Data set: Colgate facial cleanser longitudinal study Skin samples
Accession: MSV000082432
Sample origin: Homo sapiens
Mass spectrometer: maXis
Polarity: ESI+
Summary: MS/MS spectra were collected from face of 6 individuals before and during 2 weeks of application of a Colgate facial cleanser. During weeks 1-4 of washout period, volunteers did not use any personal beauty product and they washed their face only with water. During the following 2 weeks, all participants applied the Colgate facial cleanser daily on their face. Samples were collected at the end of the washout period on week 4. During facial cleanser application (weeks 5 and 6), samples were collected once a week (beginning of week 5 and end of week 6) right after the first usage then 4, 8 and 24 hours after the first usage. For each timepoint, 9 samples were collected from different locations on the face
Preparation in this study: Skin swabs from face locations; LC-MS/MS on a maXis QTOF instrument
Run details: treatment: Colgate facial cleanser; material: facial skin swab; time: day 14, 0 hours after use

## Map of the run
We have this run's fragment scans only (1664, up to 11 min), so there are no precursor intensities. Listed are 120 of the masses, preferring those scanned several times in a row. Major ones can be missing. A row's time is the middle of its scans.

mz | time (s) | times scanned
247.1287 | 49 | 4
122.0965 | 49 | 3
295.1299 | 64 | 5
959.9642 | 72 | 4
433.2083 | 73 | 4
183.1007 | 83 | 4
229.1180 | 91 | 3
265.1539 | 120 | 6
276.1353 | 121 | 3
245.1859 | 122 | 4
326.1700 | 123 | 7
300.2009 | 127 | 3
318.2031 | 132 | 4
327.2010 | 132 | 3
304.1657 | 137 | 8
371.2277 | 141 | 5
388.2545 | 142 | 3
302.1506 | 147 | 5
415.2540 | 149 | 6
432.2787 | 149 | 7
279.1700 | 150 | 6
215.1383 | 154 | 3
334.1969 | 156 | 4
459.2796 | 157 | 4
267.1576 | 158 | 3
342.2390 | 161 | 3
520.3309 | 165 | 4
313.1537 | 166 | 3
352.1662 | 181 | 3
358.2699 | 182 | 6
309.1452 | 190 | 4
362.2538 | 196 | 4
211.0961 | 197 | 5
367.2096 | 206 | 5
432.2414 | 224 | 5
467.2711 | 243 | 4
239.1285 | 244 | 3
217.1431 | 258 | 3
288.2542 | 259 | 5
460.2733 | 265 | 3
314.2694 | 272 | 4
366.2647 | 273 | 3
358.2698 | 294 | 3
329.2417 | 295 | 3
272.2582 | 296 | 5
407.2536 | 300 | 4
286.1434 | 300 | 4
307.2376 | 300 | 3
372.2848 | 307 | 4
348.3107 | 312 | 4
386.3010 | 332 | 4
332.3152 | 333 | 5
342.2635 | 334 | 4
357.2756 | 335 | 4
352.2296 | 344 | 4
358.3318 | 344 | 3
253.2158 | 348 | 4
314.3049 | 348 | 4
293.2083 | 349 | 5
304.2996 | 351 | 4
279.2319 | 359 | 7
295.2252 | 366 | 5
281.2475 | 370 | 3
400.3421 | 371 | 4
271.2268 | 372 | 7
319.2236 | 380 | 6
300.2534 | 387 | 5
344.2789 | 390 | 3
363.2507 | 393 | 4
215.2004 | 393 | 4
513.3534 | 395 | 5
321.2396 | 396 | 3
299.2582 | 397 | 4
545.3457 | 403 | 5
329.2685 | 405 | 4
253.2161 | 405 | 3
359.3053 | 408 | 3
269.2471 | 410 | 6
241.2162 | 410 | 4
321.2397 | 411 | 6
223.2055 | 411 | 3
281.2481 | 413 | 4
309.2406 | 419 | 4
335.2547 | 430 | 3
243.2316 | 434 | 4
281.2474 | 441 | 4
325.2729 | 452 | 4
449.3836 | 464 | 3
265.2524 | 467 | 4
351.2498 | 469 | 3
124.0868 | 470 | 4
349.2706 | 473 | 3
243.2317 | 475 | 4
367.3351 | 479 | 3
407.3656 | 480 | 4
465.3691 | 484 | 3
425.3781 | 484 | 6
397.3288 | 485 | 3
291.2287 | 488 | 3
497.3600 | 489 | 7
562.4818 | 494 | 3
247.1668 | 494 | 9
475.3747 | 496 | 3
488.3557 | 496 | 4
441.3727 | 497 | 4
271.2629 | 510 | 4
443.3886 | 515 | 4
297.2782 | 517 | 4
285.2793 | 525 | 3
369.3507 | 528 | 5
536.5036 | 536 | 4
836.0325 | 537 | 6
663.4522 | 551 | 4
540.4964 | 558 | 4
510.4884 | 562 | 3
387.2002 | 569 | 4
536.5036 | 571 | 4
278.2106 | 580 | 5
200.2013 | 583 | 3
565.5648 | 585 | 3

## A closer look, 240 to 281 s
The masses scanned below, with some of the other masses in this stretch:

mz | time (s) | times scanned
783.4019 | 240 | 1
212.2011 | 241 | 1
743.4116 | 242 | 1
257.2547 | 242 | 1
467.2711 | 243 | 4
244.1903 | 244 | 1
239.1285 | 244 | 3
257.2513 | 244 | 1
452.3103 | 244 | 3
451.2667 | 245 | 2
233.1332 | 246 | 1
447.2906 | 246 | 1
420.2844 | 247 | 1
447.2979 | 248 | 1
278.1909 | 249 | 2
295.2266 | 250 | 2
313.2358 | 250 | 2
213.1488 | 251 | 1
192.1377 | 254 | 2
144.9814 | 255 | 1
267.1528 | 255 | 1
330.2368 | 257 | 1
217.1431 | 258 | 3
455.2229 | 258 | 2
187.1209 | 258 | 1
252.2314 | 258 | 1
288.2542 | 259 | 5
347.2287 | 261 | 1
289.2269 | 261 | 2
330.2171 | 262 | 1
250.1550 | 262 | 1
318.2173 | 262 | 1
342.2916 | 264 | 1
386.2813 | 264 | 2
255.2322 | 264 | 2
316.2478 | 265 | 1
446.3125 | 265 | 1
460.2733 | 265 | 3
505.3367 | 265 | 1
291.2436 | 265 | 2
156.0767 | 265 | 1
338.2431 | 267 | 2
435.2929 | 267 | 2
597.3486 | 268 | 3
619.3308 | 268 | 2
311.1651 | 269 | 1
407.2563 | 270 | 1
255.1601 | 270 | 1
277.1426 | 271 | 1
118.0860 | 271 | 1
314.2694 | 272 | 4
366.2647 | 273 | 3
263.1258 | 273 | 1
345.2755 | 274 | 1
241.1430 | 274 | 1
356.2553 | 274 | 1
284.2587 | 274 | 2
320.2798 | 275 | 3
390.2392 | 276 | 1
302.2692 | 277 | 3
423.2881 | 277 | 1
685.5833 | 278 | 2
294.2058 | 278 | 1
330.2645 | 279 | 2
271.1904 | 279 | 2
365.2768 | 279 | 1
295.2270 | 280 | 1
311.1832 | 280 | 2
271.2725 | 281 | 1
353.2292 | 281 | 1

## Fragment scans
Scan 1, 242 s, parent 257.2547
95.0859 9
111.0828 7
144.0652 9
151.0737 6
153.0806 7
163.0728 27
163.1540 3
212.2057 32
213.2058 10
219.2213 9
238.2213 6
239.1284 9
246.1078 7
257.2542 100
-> Unknown.

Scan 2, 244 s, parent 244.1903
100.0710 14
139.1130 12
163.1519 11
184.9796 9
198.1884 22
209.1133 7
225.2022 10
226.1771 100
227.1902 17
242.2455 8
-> Composition C13H26NO3+; not identified further.

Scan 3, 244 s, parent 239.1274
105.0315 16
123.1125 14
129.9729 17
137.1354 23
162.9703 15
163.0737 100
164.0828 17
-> Composition C13H19O4+; not identified further. A better scan would help confirm this. Much of the strong signal is not assigned to this ion.

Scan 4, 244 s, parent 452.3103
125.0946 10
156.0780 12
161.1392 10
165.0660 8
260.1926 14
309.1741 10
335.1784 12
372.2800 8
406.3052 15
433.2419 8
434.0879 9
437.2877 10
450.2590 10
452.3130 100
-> Losses from the precursor: CH2O2 to 406.3052. By mass alone: 161.1392 C6H17N4O+.

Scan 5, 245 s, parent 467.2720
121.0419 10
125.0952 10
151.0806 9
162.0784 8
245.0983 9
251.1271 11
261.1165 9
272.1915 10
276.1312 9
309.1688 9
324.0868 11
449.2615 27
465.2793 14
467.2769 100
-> Losses from the precursor: H2O to 449.2615.

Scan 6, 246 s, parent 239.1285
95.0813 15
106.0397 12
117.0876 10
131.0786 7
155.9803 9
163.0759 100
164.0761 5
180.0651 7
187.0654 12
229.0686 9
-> Likely formula C13H18O4 ([M+H]+, ion C13H19O4+). Class: Benzene and substituted derivatives. A better scan would help confirm this.
Annotated peaks: 163.0759 C10H11O2+ loss of C3H8O2

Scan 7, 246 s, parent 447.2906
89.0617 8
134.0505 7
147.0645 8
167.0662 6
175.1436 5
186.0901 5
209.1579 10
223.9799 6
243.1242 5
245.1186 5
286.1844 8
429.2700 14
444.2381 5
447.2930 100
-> Tentative composition C21H44NaO8+. This ion alone may not settle the call.

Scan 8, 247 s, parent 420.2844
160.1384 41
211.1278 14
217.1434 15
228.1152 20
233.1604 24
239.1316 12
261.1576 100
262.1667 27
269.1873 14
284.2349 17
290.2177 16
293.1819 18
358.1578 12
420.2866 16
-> Tentative composition C23H38N3O4+.
Annotated peaks: 217.1434 C11H21O4+ | 261.1576 C15H21N2O2+ | 420.2866 C23H38N3O4+ precursor
Candidates for C23H37N3O4 [M+H]+, with the chance of each: CCOC(=O)C(NC(=O)C(CC(C)C)NC(=O)C(N)Cc1ccccc1)C(C)CC (in silico) (0.04) | CCOC(=O)C(CC(C)C)NC(=O)C(Cc1ccccc1)NC(=O)C(N)CC(C)C (in silico) (0.03) | CCOC(=O)C(NC(=O)C(Cc1ccccc1)NC(=O)C(N)CC(C)C)C(C)CC (in silico) (0.03) | other (0.90)

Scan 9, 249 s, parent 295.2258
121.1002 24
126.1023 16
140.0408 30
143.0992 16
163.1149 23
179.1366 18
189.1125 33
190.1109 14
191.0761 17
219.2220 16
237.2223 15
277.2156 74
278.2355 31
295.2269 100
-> Composition C18H31O3+; not identified further. Much of the strong signal is not assigned to this ion.

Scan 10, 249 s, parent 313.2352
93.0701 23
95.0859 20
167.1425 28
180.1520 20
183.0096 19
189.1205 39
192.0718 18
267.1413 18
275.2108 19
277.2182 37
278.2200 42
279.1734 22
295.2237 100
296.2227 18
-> Tentative composition C18H33O4+. Much of the strong signal is not assigned to this ion.

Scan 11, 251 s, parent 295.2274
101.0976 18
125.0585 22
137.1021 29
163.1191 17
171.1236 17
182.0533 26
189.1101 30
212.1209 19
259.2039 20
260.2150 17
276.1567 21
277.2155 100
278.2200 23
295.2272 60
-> Tentative composition C18H31O3+. Much of the strong signal is not assigned to this ion.

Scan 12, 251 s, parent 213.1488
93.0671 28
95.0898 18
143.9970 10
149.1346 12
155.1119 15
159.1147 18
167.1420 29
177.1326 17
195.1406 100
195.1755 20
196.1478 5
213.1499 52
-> Likely formula C12H20O3 ([M+H]+, ion C12H21O3+).

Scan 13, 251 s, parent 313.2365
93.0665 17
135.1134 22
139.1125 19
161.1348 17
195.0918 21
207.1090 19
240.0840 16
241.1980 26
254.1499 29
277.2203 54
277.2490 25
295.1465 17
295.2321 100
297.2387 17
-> Likely formula C18H32O4 ([M+H]+, ion C18H33O4+). Much of the strong signal is not assigned to this ion.

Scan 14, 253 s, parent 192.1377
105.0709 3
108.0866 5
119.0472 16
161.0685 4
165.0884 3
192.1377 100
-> Composition C12H18NO+; not identified further.

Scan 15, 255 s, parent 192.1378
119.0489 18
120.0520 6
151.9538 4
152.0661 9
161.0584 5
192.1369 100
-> Composition C12H18NO+; not identified further.

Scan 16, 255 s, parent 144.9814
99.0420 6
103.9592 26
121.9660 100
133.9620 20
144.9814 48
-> Tentative composition C2H7ClO3P+. Much of the strong signal is not assigned to this ion.

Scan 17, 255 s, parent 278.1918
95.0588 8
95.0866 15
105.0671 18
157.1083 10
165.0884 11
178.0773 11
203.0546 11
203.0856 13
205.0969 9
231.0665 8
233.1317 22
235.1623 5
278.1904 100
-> Composition C20H24N+; not identified further. A better scan would help confirm this.

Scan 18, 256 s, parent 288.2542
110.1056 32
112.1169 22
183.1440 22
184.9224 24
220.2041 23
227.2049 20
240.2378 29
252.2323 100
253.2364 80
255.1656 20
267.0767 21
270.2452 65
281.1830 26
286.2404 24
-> Tentative composition C16H34NO3+. Much of the strong signal is not assigned to this ion.

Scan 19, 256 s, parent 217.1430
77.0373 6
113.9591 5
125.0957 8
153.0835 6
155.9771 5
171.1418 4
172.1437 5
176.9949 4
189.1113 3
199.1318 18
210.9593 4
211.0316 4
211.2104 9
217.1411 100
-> Likely formula C11H20O4 ([M+H]+, ion C11H21O4+).

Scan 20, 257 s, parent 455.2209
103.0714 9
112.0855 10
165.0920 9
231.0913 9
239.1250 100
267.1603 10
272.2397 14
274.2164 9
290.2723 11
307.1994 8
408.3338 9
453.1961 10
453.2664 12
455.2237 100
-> Tentative composition C21H36NaO9+.
Annotated peaks: 165.0920 C10H13O2+ | 239.1250 C11H20NaO4+ | 267.1603 C15H23O4+ | 455.2237 C21H36NaO9+ precursor

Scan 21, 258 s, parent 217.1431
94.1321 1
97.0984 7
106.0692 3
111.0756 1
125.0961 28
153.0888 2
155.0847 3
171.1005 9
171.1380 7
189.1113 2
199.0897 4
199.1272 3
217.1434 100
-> Likely formula C11H20O4 ([M+H]+, ion C11H21O4+). A better scan would help confirm this.
Annotated peaks: 125.0961 C8H13O+ loss of C3H8O3 | 171.1005 C9H15O3+ loss of C2H6O | 171.1380 C10H19O2+ loss of CH2O2 | 189.1113 C9H17O4+ loss of C2H4 | 217.1434 C11H21O4+ precursor
Candidates for C11H20O4 [M+H]+, with the chance of each: azelaic acid monoethyl ester, CCOC(=O)CCCCCCCC(=O)O (0.32) | other (0.68)

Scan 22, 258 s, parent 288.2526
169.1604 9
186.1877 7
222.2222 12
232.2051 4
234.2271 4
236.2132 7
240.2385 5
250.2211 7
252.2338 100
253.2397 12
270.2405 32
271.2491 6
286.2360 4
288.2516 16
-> Likely formula C16H33NO3 ([M+H]+, ion C16H34NO3+).
Annotated peaks: 222.2222 C15H28N+ | 252.2338 C16H30NO+ loss of 2 H2O | 270.2405 C16H32NO2+ loss of H2O | 288.2516 C16H34NO3+ precursor

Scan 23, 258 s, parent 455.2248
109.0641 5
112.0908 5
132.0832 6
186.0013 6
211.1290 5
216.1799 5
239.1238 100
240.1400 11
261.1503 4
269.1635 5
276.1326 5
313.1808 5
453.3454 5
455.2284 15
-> Tentative composition C21H36NaO9+.
Annotated peaks: 109.0641 C7H9O+ | 211.1290 C10H20NaO3+ | 239.1238 C11H20NaO4+ | 313.1808 C20H25O3+ | 455.2284 C21H36NaO9+ precursor

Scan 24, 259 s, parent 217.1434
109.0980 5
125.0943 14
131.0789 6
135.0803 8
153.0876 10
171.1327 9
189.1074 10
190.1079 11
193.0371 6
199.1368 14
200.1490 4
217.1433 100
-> Composition C11H21O4+; not identified further. A better scan would help confirm this.

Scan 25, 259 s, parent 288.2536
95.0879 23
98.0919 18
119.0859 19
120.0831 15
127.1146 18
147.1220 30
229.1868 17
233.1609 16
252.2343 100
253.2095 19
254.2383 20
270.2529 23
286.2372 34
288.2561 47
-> Composition C16H34NO3+; not identified further. Much of the strong signal is not assigned to this ion.

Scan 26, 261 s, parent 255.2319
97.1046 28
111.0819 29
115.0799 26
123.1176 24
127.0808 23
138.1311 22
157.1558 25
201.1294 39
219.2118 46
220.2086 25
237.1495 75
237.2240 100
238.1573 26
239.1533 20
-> Likely formula C16H30O2 ([M+H]+, ion C16H31O2+). Much of the strong signal is not assigned to this ion.

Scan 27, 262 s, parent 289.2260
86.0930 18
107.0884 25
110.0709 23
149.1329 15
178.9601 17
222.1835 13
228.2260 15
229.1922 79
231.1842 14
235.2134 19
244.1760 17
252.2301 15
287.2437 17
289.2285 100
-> Tentative composition C18H29N2O+. A better scan would help confirm this. Much of the strong signal is not assigned to this ion.

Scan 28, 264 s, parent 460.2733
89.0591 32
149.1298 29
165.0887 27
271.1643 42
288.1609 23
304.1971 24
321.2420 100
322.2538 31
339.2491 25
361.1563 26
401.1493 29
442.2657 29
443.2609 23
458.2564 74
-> By mass alone: 89.0591 C4H9O2+.

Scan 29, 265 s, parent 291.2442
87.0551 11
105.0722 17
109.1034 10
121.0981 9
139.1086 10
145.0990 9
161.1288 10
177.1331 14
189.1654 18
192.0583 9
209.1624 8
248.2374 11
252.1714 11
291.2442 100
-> Losses from the precursor: HNCO to 248.2374. By mass alone: 87.0551 C3H7N2O+.

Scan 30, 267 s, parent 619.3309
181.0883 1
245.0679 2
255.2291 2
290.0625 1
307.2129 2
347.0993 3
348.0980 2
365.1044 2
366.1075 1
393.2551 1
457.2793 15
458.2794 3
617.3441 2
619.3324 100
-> Likely formula C28H52O13 ([M+Na]+, ion C28H52NaO13+). This ion alone may not settle the call.
Annotated peaks: 307.2129 C15H31O6+ | 619.3324 C28H52NaO13+ precursor

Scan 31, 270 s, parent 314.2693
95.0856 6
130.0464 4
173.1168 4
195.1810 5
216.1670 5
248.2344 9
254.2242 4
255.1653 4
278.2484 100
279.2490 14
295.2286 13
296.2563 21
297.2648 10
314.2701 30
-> Likely formula C18H35NO3 ([M+H]+, ion C18H36NO3+).
Annotated peaks: 95.0856 C7H11+ | 173.1168 C9H17O3+ | 278.2484 C18H32NO+ loss of 2 H2O | 296.2563 C18H34NO2+ loss of H2O | 314.2701 C18H36NO3+ precursor

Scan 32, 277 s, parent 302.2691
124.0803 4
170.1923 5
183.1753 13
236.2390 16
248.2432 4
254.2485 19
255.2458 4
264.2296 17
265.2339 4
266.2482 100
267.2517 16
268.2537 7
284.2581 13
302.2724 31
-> Composition C17H36NO3+; not identified further. This ion alone may not settle the call.
Annotated peaks: 183.1753 C12H23O+ | 254.2485 C16H32NO+ loss of CH4O2 | 266.2482 C17H32NO+ loss of 2 H2O | 284.2581 C17H34NO2+ loss of H2O

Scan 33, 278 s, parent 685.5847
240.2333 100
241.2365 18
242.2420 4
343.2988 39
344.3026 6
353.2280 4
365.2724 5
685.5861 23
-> Composition C38H77N4O6+; not identified further.
Annotated peaks: 240.2333 C15H30NO+ | 343.2988 C24H39O+ | 353.2280 C27H29+ | 685.5861 C38H77N4O6+ precursor

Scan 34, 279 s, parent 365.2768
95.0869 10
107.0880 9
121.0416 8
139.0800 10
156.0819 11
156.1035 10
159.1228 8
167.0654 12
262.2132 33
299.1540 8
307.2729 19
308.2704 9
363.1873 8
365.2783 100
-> Lauramidopropyl betaine, CCCCCCCCCCCC(=O)NCCC[N+](C)(C)CC(=O)[O-] or a close isomer (C19H38N2O3, [M+Na]+).

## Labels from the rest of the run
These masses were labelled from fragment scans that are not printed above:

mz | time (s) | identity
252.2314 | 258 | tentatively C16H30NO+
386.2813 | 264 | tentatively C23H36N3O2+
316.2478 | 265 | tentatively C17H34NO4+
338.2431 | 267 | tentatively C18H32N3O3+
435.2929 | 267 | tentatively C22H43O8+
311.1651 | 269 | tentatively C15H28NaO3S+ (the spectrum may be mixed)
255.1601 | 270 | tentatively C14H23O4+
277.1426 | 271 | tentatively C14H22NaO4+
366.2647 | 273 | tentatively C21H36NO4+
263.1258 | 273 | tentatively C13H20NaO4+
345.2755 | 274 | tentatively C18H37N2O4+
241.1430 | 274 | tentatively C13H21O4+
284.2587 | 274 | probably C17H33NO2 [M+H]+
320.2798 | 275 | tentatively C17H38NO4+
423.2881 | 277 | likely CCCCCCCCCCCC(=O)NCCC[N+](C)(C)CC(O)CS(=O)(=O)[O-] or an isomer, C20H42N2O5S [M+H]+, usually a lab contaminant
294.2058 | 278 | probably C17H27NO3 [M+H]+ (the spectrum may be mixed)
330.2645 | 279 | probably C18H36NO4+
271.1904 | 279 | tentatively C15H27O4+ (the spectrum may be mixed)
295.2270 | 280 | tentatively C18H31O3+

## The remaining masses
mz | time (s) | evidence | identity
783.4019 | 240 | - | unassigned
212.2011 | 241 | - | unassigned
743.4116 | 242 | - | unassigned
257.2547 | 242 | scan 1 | unassigned
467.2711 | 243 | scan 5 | unassigned
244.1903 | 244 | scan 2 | probably C13H26NO3+
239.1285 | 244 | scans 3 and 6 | probably C13H18O4 [M+H]+
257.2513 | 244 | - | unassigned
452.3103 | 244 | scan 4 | unassigned
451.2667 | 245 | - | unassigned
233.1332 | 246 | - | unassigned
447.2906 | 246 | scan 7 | tentatively C21H44NaO8+
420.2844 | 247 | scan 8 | tentatively C23H38N3O4+
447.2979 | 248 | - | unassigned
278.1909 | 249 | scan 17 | probably C20H24N+
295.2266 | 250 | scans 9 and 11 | probably C18H31O3+ (the spectrum may be mixed)
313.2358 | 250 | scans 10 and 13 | probably C18H32O4 [M+H]+ (the spectrum may be mixed)
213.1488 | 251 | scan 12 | probably C12H20O3 [M+H]+
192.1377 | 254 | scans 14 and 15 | probably C12H18NO+
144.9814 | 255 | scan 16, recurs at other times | tentatively C2H7ClO3P+ (the spectrum may be mixed) (perhaps background, or a peak's tail)
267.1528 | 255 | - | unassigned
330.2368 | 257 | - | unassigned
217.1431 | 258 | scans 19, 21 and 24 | probably C11H20O4 [M+H]+
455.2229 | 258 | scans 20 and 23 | tentatively C21H36NaO9+
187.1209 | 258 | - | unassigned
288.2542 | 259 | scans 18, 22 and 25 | probably C16H33NO3 [M+H]+
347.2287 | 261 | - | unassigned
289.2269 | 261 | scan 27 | tentatively C18H29N2O+ (the spectrum may be mixed)
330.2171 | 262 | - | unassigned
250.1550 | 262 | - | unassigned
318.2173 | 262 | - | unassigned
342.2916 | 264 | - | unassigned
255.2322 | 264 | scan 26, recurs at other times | probably C16H30O2 [M+H]+ (the spectrum may be mixed) (perhaps background, or a peak's tail)
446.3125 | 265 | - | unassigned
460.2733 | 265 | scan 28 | unassigned
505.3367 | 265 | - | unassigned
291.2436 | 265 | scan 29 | unassigned
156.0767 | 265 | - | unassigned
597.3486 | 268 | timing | probably [M+H]+ of the molecule that gives 619.3308 (C28H52O13)
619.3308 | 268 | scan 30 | probably C28H52O13 [M+Na]+
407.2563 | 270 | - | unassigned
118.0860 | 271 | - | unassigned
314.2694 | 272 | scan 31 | probably C18H35NO3 [M+H]+
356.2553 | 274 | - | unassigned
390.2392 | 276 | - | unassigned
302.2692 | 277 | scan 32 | probably C17H36NO3+
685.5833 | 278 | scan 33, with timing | probably [2M+H]+ of the molecule that gives 365.2768 (likely Lauramidopropyl betaine or an isomer), usually a lab contaminant
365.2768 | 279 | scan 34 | likely Lauramidopropyl betaine or an isomer, C19H38N2O3 [M+Na]+, usually a lab contaminant
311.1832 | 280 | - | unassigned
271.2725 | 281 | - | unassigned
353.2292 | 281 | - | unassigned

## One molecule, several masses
- At 268 s, 2 masses probably come from one molecule, C28H52O13: 619.3308 [M+Na]+ and 597.3486 [M+H]+.
- At 279 s, 2 masses probably come from one molecule, likely Lauramidopropyl betaine or an isomer (C19H38N2O3), usually a lab contaminant: 365.2768 [M+Na]+ and 685.5833 [2M+H]+.